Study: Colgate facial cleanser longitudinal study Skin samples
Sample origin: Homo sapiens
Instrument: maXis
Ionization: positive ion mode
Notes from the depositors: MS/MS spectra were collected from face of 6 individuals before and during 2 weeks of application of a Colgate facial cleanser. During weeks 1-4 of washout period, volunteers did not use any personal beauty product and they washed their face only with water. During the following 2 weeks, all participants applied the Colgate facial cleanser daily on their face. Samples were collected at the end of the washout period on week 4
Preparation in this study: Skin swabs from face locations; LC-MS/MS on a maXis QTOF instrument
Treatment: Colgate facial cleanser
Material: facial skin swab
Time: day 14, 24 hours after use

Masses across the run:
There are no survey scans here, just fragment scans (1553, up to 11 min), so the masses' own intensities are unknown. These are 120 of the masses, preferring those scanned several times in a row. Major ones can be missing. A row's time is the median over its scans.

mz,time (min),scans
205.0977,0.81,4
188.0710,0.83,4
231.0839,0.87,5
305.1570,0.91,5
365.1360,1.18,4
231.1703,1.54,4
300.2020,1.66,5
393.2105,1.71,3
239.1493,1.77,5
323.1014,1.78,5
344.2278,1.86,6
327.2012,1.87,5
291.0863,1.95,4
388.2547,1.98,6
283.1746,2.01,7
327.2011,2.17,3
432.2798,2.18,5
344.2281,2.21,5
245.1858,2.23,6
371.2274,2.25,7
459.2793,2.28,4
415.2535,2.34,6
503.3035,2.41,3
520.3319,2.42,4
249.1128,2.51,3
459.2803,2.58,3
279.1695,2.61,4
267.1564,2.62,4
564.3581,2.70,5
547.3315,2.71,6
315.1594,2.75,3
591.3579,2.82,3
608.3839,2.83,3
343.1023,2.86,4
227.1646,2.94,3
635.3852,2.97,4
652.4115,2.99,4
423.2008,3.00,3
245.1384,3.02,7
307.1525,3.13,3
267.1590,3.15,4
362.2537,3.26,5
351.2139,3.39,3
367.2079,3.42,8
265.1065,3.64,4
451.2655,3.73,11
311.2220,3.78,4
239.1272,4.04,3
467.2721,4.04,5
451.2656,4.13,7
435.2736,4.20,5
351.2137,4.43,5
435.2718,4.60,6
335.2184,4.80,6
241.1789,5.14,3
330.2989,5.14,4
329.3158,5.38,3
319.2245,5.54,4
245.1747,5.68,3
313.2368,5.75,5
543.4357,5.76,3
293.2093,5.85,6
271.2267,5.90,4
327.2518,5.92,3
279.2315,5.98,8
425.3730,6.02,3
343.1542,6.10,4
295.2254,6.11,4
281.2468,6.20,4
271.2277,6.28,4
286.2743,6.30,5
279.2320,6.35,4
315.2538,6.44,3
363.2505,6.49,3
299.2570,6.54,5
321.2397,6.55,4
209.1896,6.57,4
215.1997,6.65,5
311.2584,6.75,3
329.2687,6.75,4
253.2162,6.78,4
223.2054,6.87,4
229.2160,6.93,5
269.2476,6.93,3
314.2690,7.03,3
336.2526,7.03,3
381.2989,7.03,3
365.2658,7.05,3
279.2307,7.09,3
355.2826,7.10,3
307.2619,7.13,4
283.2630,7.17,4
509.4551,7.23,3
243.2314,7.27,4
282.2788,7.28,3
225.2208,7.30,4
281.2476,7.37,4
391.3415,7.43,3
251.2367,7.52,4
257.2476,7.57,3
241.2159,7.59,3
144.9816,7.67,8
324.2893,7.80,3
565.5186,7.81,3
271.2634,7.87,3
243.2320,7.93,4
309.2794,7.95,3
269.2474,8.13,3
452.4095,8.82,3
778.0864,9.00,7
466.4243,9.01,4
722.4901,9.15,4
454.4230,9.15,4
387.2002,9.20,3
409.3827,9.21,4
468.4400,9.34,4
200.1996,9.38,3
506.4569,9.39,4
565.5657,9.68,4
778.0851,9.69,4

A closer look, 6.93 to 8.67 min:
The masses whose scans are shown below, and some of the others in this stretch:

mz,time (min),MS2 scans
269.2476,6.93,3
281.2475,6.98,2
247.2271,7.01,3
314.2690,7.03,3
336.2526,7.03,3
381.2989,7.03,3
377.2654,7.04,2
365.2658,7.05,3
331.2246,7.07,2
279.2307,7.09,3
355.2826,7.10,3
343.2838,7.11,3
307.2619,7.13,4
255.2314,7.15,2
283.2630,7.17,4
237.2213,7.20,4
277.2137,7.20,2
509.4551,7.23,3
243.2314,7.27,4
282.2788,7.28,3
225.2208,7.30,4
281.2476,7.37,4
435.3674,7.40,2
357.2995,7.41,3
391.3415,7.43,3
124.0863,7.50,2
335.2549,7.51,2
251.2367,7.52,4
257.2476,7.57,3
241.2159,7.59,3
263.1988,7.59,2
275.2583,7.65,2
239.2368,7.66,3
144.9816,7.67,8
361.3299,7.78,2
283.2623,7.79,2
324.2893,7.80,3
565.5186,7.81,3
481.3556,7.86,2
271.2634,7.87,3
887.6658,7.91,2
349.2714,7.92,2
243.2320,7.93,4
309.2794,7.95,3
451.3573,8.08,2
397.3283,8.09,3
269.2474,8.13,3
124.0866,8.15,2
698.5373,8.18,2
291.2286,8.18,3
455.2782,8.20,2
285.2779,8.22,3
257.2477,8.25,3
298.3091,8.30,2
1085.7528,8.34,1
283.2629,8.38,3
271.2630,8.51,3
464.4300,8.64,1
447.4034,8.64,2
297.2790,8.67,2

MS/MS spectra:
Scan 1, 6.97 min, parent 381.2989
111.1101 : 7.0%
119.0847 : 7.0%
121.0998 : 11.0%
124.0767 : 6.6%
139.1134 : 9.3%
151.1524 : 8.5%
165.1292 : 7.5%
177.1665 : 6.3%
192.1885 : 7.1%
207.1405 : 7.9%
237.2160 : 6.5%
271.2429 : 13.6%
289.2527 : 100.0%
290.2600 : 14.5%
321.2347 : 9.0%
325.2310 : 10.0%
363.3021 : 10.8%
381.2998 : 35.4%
The ion is C23H41O4+. (p = 0.97).
Fragment ions:
- 381.2998 C23H41O4+ (precursor)
- 289.2527 C20H33O+ loss of C3H8O3
- 271.2429 C20H31+
- 121.0998 C9H13+
- 119.0847 C9H11+

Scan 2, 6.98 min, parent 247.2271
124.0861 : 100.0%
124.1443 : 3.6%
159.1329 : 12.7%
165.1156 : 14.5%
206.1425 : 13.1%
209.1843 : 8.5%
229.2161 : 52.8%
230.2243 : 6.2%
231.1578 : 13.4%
Best ion formula, uncertain: C14H31O3+. This scan alone may not settle the call. Some main peaks are unassigned, so the spectrum may be mixed.

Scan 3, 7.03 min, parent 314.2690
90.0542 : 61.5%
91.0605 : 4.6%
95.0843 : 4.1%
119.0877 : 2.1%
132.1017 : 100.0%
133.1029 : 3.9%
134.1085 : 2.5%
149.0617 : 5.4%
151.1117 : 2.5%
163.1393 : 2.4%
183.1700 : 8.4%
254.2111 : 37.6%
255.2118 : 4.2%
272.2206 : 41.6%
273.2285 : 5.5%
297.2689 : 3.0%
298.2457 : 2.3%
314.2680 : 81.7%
Likely formula C18H35NO3 ([M+H]+, ion C18H36NO3+). (p = 0.98). Class: Carboxylic acids and derivatives.
Fragment ions:
- 314.2680 C18H36NO3+ (precursor)
- 272.2206 C15H30NO3+ loss of C3H6
- 254.2111 C15H28NO2+ loss of C3H8O
- 132.1017 C6H14NO2+ loss of C12H22O
- 95.0843 C7H11+
- 90.0542 C3H8NO2+
Chance of each structure for C18H35NO3 [M+H]+:
- propan-2-yl 2-[dodecanoyl(methyl)amino]acetate, CCCCCCCCCCCC(=O)N(C)CC(=O)OC(C)C 0.16
- other 0.84

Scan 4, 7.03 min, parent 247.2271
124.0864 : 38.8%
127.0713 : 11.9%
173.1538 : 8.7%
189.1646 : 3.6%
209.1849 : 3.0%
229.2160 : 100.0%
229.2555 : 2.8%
Best ion formula, uncertain: C14H31O3+. This scan alone may not settle the call. (p = 0.77).
Fragment ions:
- 229.2160 C14H29O2+ loss of H2O
- 173.1538 C10H21O2+ loss of C4H10O

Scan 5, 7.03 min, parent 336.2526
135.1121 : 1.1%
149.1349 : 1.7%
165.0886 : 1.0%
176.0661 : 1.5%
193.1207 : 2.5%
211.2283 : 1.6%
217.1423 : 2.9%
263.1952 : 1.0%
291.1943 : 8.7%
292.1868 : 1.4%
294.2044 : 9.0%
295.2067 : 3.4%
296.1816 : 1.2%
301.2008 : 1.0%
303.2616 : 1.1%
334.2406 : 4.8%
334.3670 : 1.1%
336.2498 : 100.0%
Elutes with scan 3, and together they fit one molecule, C18H35NO3, as [M+H]+ there and [M+Na]+ here. Going by this scan only: Best ion formula, uncertain: C20H34NO3+. This scan alone may not settle the call.

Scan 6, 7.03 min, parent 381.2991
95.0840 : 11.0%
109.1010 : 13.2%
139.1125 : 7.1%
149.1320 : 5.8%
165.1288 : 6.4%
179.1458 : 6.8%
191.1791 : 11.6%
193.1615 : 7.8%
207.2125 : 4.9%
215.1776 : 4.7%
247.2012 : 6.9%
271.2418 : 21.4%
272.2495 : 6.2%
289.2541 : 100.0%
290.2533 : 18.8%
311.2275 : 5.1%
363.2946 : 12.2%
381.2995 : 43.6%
Tentatively the lipid MG 20:3 (C23H40O4, [M+H]+). This scan alone may not settle the call. (p = 0.54).
Fragment ions:
- 381.2995 C23H41O4+ (precursor)
- 289.2541 C20H33O+ loss of C3H8O3
- 271.2418 C20H31+
- 191.1791 C14H23+ loss of C9H18O4
- 149.1320 C11H17+
- 139.1125 C9H15O+
- 109.1010 C8H13+

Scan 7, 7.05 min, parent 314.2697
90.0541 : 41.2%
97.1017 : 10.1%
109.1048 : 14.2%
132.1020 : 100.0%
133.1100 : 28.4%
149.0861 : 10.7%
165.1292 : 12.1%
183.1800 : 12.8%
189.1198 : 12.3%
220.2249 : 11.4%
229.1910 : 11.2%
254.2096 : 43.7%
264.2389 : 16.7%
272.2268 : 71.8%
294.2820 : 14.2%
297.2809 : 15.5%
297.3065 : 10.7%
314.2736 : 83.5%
Fragments with one fitting formula: 97.1017 C7H13+, 90.0541 C3H8NO2+.

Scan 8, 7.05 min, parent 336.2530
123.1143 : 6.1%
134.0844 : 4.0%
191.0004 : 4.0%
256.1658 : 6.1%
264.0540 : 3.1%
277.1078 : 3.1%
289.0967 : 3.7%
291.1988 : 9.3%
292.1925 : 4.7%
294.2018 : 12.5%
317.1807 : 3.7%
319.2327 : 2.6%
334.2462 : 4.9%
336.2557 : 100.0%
Comes out with scan 3, and together they fit one molecule, C18H35NO3, as [M+H]+ there and [M+Na]+ here. Without that clue: Best ion formula, uncertain: C20H34NO3+. This scan alone may not settle the call.

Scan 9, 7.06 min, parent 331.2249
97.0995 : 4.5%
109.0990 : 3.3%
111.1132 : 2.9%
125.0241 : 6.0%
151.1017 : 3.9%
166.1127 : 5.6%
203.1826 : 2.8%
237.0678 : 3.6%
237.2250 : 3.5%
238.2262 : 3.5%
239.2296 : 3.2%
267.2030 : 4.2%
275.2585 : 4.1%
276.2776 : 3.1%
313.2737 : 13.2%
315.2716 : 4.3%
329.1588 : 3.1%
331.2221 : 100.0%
Best ion formula, uncertain: C19H32NaO3+. Another ion of the same compound would help confirm this.

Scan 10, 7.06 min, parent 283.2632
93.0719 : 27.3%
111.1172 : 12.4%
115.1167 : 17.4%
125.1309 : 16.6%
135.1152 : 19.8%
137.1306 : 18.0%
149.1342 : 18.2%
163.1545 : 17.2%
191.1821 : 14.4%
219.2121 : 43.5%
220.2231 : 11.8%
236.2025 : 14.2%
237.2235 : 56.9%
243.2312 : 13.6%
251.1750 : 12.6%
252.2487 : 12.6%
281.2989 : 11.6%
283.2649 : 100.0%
The ion is C18H35O2+.

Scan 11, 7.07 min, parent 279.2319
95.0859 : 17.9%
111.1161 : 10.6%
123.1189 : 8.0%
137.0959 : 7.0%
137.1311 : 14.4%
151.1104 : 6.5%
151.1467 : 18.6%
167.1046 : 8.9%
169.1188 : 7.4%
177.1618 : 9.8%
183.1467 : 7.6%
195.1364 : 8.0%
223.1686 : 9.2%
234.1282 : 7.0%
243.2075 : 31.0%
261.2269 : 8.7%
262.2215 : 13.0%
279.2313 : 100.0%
The ion is C18H31O2+.

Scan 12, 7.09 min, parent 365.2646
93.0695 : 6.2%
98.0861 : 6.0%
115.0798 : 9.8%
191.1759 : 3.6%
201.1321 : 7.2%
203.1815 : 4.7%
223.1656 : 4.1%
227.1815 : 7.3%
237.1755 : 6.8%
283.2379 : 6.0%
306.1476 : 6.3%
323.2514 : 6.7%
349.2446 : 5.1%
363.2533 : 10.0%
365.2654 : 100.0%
Best ion formula, uncertain: C22H37O4+. This scan alone may not settle the call.

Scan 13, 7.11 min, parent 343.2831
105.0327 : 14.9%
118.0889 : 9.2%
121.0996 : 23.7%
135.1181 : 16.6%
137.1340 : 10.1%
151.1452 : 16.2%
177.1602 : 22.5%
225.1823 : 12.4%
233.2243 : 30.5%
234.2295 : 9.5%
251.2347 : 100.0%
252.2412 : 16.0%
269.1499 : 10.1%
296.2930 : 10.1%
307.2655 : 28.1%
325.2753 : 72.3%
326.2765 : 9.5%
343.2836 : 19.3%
Tentatively the lipid MG 17:1 (C20H38O4, [M+H]+). This scan alone may not settle the call. (p = 0.56).
Fragment ions:
- 343.2836 C20H39O4+ (precursor)
- 325.2753 C20H37O3+ loss of H2O
- 251.2347 C17H31O+ loss of C3H8O3
- 233.2243 C17H29+
- 105.0327 C7H5O+

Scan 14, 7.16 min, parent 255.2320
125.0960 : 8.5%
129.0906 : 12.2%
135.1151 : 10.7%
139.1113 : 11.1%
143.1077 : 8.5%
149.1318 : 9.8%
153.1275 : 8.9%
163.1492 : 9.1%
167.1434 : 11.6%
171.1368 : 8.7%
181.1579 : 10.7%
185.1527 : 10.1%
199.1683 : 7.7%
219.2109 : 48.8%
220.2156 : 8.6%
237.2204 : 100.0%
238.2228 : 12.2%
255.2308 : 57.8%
Likely formula C16H30O2 ([M+H]+, ion C16H31O2+). (p = 0.99).
Fragment ions:
- 255.2308 C16H31O2+ (precursor)
- 237.2204 C16H29O+ loss of H2O
- 219.2109 C16H27+ loss of 2 H2O
- 199.1683 C12H23O2+ loss of C4H8
- 185.1527 C11H21O2+ loss of C5H10
- 181.1579 C12H21O+ loss of C4H10O
- 171.1368 C10H19O2+ loss of C6H12
- 167.1434 C11H19O+ loss of C5H12O
- 153.1275 C10H17O+ loss of C6H14O
- 143.1077 C8H15O2+ loss of C8H16
- 139.1113 C9H15O+ loss of C7H16O
- 129.0906 C7H13O2+ loss of C9H18
- 125.0960 C8H13O+ loss of C8H18O

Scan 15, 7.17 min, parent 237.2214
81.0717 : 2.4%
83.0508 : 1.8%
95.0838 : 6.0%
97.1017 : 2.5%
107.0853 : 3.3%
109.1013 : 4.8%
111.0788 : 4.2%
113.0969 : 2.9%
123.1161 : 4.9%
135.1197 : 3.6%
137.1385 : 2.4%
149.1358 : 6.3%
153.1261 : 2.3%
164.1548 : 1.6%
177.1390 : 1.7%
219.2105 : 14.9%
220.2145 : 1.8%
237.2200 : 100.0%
The ion is C16H29O+. Possibly formed in the source. (p = 1.00).
Fragment ions:
- 237.2200 C16H29O+ (precursor)
- 219.2105 C16H27+ loss of H2O
- 153.1261 C10H17O+ loss of C6H12
- 123.1161 C9H15+ loss of C7H14O
- 113.0969 C7H13O+ loss of C9H16
- 109.1013 C8H13+ loss of C8H16O
- 107.0853 C8H11+ loss of C8H18O
- 97.1017 C7H13+ loss of C9H16O

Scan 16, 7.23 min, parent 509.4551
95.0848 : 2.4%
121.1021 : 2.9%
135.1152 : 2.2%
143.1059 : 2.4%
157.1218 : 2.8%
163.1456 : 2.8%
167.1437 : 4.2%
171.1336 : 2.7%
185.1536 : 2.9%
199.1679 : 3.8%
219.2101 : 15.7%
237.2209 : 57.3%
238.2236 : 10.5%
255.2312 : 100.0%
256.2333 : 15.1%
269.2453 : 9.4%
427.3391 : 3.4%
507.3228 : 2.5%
The ion is C32H61O4+. (p = 1.00).
Fragment ions:
- 269.2453 C17H33O2+
- 255.2312 C16H31O2+
- 237.2209 C16H29O+
- 219.2101 C16H27+
- 167.1437 C11H19O+

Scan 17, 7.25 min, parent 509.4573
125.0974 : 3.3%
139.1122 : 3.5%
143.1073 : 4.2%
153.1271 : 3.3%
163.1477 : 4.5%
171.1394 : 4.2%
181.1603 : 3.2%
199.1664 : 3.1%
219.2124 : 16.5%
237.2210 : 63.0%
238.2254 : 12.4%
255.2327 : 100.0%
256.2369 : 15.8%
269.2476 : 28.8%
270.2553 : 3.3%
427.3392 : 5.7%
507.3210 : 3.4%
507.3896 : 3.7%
The ion is C32H61O4+. (p = 1.00).
Fragment ions:
- 269.2476 C17H33O2+
- 255.2327 C16H31O2+
- 237.2210 C16H29O+
- 163.1477 C12H19+
- 143.1073 C8H15O2+

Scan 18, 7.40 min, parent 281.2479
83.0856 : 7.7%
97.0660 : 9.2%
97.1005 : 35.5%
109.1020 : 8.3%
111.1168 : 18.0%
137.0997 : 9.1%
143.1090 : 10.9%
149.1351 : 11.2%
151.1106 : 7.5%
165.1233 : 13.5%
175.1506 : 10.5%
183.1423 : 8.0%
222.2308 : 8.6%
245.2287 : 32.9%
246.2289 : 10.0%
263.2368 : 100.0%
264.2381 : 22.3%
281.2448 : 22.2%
The ion is C18H33O2+. (p = 1.00).
Fragment ions:
- 281.2448 C18H33O2+ (precursor)
- 263.2368 C18H31O+ loss of H2O
- 151.1106 C10H15O+ loss of C8H18O
- 111.1168 C8H15+ loss of C10H18O2
- 109.1020 C8H13+ loss of C10H20O2
- 97.1005 C7H13+ loss of C11H20O2
- 83.0856 C6H11+ loss of C12H22O2

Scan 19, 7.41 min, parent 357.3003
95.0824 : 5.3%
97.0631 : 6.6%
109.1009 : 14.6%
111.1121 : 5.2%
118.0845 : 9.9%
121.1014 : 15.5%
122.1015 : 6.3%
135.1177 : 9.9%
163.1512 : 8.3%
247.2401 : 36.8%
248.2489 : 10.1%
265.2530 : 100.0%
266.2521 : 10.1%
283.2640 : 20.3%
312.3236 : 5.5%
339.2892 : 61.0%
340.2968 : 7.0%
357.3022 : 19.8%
Level 3: C21H40O4 | [M+H]+ | MG 18:1 or isomer.
Fragment ions:
- 357.3022 C21H41O4+ (precursor)
- 339.2892 C21H39O3+ loss of H2O
- 283.2640 C18H35O2+ loss of C3H6O2
- 265.2530 C18H33O+ loss of C3H8O3
- 247.2401 C18H31+
- 135.1177 C10H15+
- 121.1014 C9H13+
- 109.1009 C8H13+

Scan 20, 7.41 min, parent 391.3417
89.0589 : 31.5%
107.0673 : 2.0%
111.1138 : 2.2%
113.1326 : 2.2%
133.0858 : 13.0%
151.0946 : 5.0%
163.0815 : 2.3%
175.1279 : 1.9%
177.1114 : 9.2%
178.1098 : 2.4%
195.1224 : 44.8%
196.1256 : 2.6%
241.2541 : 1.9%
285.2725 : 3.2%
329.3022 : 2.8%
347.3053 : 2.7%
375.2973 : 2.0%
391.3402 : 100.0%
Likely formula C22H46O5 ([M+H]+, ion C22H47O5+). (p = 0.96). Class: Organooxygen compounds.
Fragment ions:
- 391.3402 C22H47O5+ (precursor)
- 329.3022 C20H41O3+ loss of C2H6O2
- 241.2541 C16H33O+ loss of C6H14O4
- 195.1224 C8H19O5+ loss of C14H28
- 113.1326 C8H17+
Chance of each structure for C22H46O5 [M+H]+:
- 2-[2-[2-(2-tetradecoxyethoxy)ethoxy]ethoxy]ethanol, CCCCCCCCCCCCCCOCCOCCOCCOCCO 0.48
- other 0.52

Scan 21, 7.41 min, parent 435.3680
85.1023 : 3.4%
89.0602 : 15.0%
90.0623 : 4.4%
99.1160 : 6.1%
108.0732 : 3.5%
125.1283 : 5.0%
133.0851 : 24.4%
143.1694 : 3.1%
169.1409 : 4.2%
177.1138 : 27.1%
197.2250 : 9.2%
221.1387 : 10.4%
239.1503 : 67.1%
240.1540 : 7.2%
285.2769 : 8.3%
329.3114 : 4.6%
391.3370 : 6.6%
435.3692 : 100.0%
Likely formula C24H50O6 ([M+H]+, ion C24H51O6+). (p = 0.94). Class: Organooxygen compounds.
Fragment ions:
- 435.3692 C24H51O6+ (precursor)
- 285.2769 C18H37O2+ loss of C6H14O4
- 239.1503 C10H23O6+ loss of C14H28
- 197.2250 C14H29+
- 99.1160 C7H15+
- 85.1023 C6H13+
Chance of each structure for C24H50O6 [M+H]+:
- CCCCCCCCCCCCCCOCCOCCOCCOCCOCCO 0.47
- other 0.53

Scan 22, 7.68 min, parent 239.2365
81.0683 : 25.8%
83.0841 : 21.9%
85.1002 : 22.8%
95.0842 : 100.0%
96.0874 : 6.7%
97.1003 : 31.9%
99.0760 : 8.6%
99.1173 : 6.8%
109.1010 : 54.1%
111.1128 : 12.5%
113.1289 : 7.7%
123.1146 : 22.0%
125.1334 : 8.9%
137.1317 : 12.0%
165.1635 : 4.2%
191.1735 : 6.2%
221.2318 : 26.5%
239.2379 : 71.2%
The ion is C16H31O+. (p = 1.00). Class: Fatty Acyls.
Fragment ions:
- 239.2379 C16H31O+ (precursor)
- 165.1635 C12H21+ loss of C4H10O
- 137.1317 C10H17+ loss of C6H14O
- 125.1334 C9H17+ loss of C7H14O
- 109.1010 C8H13+ loss of C8H18O
- 99.1173 C7H15+ loss of C9H16O
- 97.1003 C7H13+ loss of C9H18O
- 95.0842 C7H11+ loss of C9H20O
- 85.1002 C6H13+ loss of C10H18O
- 83.0841 C6H11+ loss of C10H20O

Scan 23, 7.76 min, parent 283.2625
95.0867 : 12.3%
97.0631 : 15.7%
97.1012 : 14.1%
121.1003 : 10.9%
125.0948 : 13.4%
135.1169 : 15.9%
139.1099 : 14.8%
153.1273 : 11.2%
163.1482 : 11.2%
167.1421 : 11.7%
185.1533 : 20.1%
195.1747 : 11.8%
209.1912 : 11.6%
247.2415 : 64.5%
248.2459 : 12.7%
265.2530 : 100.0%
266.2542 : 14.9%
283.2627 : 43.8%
The ion is C18H35O2+. (p = 1.00).
Fragment ions:
- 283.2627 C18H35O2+ (precursor)
- 265.2530 C18H33O+ loss of H2O
- 247.2415 C18H31+ loss of 2 H2O
- 209.1912 C14H25O+ loss of C4H10O
- 195.1747 C13H23O+ loss of C5H12O
- 185.1533 C11H21O2+ loss of C7H14
- 167.1421 C11H19O+ loss of C7H16O
- 153.1273 C10H17O+ loss of C8H18O
- 135.1169 C10H15+
- 125.0948 C8H13O+ loss of C10H22O
- 121.1003 C9H13+
- 97.1012 C7H13+ loss of C11H22O2
- 95.0867 C7H11+ loss of C11H24O2

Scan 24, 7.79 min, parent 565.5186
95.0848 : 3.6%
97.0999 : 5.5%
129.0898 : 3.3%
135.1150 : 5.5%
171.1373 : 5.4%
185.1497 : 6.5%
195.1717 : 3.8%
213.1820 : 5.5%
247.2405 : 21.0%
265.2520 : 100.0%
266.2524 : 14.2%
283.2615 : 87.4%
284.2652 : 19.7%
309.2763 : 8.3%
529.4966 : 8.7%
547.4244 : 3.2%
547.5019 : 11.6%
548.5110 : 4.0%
The ion is C36H69O4+. (p = 1.00). Class: Fatty Acyls.
Fragment ions:
- 529.4966 C36H65O2+ loss of 2 H2O
- 309.2763 C20H37O2+
- 283.2615 C18H35O2+
- 265.2520 C18H33O+
- 247.2405 C18H31+
- 171.1373 C10H19O2+
- 97.0999 C7H13+

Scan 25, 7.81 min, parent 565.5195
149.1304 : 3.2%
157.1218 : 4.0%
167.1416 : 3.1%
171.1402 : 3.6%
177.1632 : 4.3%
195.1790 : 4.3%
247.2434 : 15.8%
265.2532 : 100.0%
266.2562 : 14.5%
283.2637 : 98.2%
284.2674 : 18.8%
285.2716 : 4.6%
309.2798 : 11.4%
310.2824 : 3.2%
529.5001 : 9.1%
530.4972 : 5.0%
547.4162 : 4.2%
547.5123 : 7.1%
The ion is C36H69O4+. (p = 1.00). Class: Fatty Acyls.
Fragment ions:
- 529.5001 C36H65O2+ loss of 2 H2O
- 309.2798 C20H37O2+
- 283.2637 C18H35O2+
- 265.2532 C18H33O+
- 247.2434 C18H31+
- 177.1632 C13H21+
- 157.1218 C9H17O2+

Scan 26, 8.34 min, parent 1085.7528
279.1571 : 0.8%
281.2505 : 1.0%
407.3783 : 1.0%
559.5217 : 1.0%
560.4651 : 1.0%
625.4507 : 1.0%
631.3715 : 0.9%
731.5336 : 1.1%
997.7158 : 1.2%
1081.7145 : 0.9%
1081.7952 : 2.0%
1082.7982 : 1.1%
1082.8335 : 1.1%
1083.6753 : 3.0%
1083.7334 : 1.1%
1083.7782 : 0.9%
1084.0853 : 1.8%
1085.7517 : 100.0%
Unassigned.

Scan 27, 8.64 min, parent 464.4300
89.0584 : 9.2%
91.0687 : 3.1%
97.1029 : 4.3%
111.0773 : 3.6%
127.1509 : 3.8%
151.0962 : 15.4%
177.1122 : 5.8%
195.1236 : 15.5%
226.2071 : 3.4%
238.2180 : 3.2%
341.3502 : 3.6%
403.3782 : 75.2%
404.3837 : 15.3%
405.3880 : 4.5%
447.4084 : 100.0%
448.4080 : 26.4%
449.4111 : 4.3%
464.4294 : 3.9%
Best ion formula, uncertain: C26H58NO5+. Another ion of the same compound would help confirm this.

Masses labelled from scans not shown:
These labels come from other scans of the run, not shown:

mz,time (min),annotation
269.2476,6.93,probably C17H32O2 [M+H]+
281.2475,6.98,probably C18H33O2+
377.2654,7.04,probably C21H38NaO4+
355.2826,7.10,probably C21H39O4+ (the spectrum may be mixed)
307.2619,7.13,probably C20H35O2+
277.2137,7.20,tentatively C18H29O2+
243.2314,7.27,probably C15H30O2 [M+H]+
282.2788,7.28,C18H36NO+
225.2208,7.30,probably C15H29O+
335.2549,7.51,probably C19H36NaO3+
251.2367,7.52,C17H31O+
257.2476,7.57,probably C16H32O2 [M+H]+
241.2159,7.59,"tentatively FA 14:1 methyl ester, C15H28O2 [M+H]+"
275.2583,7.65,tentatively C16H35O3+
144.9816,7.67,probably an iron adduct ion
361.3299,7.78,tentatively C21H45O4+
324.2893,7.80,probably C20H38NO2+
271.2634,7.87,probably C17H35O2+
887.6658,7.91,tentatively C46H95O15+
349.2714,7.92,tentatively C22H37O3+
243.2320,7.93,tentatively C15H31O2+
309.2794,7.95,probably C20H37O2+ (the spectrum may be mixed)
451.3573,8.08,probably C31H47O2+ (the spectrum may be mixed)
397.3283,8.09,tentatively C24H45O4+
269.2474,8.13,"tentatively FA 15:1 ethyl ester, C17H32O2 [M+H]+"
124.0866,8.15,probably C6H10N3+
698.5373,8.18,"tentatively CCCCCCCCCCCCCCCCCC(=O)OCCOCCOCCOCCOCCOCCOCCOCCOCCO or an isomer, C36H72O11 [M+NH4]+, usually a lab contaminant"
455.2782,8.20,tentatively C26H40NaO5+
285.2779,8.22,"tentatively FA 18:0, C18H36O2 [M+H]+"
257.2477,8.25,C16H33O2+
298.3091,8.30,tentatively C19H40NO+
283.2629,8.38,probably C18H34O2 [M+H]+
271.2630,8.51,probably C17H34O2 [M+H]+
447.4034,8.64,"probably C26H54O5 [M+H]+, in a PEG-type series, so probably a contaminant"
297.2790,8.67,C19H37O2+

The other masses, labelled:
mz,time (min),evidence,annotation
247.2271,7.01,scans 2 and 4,tentatively C14H31O3+ (the spectrum may be mixed)
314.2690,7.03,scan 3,probably C18H35NO3 [M+H]+
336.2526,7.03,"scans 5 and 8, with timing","tentatively C20H34NO3+, though it may just be [M+Na]+ of the molecule that gives 314.2690 (C18H35NO3)"
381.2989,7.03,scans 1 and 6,"tentatively MG 20:3, C23H40O4 [M+H]+"
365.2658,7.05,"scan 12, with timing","tentatively C22H37O4+, though it may just be [M+Na]+ of the molecule that gives 343.2838 (tentatively MG 17:1)"
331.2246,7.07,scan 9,tentatively C19H32NaO3+
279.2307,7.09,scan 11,probably C18H31O2+
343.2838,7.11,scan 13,"tentatively MG 17:1, C20H38O4 [M+H]+"
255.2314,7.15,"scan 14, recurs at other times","probably C16H30O2 [M+H]+ (perhaps background, or a peak's tail)"
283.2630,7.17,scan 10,probably C18H35O2+
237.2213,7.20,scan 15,C16H29O+
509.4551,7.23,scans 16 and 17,C32H61O4+
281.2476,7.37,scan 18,C18H33O2+
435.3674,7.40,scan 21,probably C24H50O6 [M+H]+
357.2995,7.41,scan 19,"tentatively MG 18:1 or an isomer, C21H40O4 [M+H]+"
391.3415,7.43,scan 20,probably C22H46O5 [M+H]+
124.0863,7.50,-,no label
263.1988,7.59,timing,probably [M+Na]+ of the molecule that gives 241.2159 (tentatively FA 14:1 methyl ester)
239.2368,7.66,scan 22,C16H31O+
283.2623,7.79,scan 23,C18H35O2+
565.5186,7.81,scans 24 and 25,C36H69O4+
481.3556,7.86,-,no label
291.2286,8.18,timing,probably [M+Na]+ of the molecule that gives 269.2474 (tentatively FA 15:1 ethyl ester)
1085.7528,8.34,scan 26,no label
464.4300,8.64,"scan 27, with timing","probably [M+NH4]+ of the molecule that gives 447.4034 (C26H54O5), in a PEG-type series, so probably a contaminant"

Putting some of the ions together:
- At 7.59 min, 2 masses probably come from one molecule, tentatively FA 14:1 methyl ester (C15H28O2): 241.2159 [M+H]+ and 263.1988 [M+Na]+.
- At 8.13 min, 2 masses probably come from one molecule, tentatively FA 15:1 ethyl ester (C17H32O2): 269.2474 [M+H]+ and 291.2286 [M+Na]+.
- At 8.64 min, 2 masses probably come from one molecule, C26H54O5, in a PEG-type series, so probably a contaminant: 447.4034 [M+H]+ and 464.4300 [M+NH4]+.